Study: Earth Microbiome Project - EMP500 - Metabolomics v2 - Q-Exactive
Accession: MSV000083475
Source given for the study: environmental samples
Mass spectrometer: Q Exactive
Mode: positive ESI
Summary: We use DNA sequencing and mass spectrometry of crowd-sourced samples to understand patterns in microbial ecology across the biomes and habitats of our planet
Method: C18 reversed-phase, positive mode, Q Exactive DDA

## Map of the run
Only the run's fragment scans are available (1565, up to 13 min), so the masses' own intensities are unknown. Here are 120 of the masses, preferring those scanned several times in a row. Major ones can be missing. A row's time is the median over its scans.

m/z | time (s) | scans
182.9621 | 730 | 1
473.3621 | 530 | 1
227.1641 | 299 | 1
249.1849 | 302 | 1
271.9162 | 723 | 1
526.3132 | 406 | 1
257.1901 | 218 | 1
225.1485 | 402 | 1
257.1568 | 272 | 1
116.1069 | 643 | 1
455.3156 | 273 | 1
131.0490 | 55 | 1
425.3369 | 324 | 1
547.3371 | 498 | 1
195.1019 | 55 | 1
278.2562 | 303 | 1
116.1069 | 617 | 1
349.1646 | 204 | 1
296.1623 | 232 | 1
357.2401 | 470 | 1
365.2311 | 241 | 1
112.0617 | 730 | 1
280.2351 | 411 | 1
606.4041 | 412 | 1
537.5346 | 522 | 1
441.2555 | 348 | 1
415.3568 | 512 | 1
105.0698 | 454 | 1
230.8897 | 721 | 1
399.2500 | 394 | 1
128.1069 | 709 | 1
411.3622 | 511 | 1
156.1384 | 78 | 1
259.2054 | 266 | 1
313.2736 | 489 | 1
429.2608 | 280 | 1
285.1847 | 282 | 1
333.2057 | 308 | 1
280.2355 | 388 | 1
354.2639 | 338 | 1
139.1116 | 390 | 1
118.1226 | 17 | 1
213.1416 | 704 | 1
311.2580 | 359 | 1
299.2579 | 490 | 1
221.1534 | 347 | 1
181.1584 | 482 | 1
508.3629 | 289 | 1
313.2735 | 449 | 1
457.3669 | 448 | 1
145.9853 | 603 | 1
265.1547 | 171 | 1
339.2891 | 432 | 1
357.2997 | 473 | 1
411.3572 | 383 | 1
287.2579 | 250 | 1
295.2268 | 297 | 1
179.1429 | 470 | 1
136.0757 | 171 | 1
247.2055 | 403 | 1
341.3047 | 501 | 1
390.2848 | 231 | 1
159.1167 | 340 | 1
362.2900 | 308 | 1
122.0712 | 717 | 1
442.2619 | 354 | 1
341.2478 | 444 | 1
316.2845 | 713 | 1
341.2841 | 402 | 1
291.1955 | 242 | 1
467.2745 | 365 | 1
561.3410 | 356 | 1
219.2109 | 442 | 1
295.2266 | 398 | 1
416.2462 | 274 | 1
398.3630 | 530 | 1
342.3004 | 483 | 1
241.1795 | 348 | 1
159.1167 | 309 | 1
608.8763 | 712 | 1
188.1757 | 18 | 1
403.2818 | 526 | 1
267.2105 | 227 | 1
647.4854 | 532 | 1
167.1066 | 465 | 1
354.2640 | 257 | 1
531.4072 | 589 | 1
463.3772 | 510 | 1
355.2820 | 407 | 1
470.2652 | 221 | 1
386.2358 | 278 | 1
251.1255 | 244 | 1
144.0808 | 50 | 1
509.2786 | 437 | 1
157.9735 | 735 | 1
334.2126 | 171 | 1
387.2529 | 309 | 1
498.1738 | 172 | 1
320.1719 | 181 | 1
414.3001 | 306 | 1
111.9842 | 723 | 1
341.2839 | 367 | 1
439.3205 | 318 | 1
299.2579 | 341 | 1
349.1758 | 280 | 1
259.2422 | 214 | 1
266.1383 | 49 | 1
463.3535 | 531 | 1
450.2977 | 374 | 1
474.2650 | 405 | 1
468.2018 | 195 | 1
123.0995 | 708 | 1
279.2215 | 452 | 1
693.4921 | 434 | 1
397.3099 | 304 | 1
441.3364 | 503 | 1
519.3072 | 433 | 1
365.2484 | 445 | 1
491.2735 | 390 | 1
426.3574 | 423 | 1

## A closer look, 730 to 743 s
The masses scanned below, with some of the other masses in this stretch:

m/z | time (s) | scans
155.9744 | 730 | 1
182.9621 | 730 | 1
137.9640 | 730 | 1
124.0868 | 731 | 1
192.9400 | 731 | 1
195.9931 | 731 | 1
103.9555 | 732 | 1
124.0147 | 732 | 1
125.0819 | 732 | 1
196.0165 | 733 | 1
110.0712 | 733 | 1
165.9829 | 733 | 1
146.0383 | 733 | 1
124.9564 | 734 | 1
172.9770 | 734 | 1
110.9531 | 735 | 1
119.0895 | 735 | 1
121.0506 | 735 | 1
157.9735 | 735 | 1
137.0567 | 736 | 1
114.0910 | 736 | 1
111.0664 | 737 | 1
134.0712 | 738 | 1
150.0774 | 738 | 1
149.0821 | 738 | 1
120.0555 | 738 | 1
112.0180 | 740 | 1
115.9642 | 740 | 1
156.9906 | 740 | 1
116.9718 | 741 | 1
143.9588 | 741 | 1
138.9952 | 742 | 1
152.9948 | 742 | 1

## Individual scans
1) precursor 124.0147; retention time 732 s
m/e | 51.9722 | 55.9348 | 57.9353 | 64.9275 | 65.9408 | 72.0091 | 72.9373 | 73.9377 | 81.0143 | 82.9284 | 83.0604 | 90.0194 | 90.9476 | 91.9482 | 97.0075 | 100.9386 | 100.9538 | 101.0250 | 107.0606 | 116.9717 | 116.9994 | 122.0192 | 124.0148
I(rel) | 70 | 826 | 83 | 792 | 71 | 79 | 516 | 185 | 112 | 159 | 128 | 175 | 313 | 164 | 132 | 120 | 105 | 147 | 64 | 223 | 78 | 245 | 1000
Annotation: Reads as inorganic or metal-containing ion.

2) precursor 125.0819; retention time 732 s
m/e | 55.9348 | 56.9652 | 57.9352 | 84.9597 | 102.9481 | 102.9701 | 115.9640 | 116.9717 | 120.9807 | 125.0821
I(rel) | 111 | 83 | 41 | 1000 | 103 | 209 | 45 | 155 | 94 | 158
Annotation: Reads as inorganic or metal-containing ion.

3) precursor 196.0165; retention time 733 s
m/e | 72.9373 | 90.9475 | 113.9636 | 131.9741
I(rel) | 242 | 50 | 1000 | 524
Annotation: Reads as inorganic or metal-containing ion.

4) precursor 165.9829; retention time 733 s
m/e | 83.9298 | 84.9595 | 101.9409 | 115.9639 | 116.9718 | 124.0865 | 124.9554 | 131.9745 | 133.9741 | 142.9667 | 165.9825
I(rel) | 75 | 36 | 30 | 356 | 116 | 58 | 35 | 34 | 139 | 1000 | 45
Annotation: Reads as inorganic or metal-containing ion.

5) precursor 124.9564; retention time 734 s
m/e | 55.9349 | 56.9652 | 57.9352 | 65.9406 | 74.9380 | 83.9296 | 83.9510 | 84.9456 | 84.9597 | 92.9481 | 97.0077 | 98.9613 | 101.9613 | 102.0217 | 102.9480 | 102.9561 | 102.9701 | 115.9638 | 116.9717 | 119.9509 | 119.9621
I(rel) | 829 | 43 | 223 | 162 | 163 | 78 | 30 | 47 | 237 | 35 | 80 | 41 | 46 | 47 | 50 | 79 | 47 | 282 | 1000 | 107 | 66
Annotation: Reads as inorganic or metal-containing ion.

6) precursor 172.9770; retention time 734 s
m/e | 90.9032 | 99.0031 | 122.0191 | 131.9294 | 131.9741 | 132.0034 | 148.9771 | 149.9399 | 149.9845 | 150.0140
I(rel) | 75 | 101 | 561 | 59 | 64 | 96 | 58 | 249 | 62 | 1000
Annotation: Reads as inorganic or metal-containing ion.

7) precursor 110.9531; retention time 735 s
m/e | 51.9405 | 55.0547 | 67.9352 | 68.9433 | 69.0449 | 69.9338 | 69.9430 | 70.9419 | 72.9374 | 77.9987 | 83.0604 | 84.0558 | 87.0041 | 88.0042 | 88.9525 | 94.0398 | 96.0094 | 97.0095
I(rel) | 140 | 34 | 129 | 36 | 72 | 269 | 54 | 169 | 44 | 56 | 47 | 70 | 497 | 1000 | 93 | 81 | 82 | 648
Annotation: No annotation.

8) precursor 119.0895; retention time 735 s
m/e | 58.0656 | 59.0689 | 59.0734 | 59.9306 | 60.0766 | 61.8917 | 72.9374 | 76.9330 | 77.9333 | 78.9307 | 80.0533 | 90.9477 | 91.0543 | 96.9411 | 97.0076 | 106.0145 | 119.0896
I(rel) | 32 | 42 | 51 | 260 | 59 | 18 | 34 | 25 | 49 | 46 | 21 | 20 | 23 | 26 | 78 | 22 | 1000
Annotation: Neutral losses: C2H4O2 to 59.0689.

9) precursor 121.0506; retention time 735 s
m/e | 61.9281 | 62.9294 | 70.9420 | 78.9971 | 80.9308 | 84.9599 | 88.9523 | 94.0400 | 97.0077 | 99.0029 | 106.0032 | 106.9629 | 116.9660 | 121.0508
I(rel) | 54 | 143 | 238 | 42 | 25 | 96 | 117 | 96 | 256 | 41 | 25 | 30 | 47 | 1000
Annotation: Ion formula probably C5H5N4+.

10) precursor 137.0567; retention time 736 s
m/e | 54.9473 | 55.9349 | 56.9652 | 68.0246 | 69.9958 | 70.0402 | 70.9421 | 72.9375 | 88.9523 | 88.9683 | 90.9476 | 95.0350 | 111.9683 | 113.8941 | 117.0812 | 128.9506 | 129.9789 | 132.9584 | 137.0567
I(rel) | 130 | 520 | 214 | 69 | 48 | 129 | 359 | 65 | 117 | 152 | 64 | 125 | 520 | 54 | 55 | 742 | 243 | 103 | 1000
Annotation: Fragments with one fitting formula: 95.0350 C3H3N4+, 70.0402 C2H4N3+, 68.0246 C2H2N3+.

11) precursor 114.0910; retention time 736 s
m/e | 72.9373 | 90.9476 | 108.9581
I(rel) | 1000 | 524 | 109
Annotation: Ion formula probably C6H12NO+. Much of the strong signal is not assigned to this ion.

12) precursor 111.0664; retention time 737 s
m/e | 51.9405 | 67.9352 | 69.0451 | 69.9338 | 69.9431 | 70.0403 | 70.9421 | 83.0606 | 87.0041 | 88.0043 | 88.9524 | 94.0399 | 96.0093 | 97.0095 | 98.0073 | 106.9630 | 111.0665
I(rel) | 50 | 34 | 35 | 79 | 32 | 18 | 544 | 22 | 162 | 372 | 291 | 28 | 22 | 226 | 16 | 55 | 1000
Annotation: Ion formula probably C4H7N4+. Much of the strong signal is not assigned to this ion.

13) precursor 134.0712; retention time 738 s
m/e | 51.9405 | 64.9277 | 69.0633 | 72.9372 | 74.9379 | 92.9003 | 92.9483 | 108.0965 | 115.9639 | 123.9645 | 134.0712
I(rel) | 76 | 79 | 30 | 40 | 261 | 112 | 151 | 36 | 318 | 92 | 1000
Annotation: Reads as inorganic or metal-containing ion.

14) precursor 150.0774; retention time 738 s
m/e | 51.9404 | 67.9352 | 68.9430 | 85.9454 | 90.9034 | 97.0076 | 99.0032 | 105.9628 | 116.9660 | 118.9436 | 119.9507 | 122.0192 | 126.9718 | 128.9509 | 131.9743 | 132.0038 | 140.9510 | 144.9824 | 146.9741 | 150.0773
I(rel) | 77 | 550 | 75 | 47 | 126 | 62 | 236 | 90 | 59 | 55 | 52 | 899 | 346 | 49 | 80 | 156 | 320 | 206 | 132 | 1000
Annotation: Reads as inorganic or metal-containing ion. This scan alone may not settle the call.

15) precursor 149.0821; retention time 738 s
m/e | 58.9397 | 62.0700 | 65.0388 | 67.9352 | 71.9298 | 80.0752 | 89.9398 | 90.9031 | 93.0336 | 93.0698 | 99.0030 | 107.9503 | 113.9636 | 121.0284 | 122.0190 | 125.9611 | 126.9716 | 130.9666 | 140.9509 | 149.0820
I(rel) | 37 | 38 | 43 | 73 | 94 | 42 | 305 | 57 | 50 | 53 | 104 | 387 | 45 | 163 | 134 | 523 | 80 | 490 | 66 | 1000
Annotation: Ion formula probably C7H9N4+. This spectrum alone may not be enough to confirm it.

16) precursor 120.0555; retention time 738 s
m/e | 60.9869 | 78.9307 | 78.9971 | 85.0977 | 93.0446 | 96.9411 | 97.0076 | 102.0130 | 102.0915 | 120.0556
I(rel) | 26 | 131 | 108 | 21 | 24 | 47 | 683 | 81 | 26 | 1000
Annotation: Ion formula probably C6H6N3+. This spectrum alone may not be enough to confirm it.

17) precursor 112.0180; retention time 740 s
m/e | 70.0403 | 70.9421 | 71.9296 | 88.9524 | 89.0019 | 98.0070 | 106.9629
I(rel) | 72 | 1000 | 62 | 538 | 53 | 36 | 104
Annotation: Reads as inorganic or metal-containing ion.

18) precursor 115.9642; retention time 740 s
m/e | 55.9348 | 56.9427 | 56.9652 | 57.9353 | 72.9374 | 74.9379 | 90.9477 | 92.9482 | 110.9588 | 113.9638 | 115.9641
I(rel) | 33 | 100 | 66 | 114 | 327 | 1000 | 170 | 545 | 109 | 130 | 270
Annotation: Reads as inorganic or metal-containing ion.

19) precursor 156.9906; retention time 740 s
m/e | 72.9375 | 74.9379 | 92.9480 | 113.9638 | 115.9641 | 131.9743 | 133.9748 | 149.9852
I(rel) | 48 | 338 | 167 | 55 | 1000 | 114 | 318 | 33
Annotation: Reads as inorganic or metal-containing ion.

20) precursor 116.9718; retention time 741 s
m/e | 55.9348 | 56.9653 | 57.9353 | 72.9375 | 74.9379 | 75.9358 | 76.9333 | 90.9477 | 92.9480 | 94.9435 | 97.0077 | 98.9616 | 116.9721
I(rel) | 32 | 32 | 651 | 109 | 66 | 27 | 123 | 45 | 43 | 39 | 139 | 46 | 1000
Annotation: Reads as inorganic or metal-containing ion.

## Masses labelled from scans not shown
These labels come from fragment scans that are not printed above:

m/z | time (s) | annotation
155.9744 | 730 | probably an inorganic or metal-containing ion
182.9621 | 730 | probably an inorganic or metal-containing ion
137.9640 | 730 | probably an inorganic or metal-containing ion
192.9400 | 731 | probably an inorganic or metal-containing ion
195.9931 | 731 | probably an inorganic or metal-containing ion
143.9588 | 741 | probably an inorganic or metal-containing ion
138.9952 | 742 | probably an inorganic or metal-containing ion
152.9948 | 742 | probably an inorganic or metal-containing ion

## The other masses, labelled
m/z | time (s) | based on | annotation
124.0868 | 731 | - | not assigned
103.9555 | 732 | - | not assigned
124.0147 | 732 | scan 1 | probably an inorganic or metal-containing ion
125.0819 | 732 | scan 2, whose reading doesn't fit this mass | not assigned
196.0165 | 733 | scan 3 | probably an inorganic or metal-containing ion
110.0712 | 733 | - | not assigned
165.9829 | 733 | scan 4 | probably an inorganic or metal-containing ion
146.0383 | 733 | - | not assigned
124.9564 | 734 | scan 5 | probably an inorganic or metal-containing ion
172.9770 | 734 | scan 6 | probably an inorganic or metal-containing ion
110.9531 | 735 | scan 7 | not assigned
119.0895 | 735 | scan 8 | not assigned
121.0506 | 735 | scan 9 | tentatively C5H5N4+
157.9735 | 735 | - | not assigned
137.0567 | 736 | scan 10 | not assigned
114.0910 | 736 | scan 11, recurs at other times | tentatively C6H12NO+ (the spectrum may be mixed) (perhaps background, or a peak's tail)
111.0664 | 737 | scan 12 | tentatively C4H7N4+ (the spectrum may be mixed)
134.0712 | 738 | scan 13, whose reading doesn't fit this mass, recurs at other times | not assigned (perhaps background, or a peak's tail)
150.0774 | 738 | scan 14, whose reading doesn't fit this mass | not assigned
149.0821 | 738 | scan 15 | tentatively C7H9N4+
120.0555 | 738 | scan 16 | tentatively C6H6N3+
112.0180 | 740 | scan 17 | probably an inorganic or metal-containing ion
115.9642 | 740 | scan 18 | probably an inorganic or metal-containing ion
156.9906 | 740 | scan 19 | probably an inorganic or metal-containing ion
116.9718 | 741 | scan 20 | probably an inorganic or metal-containing ion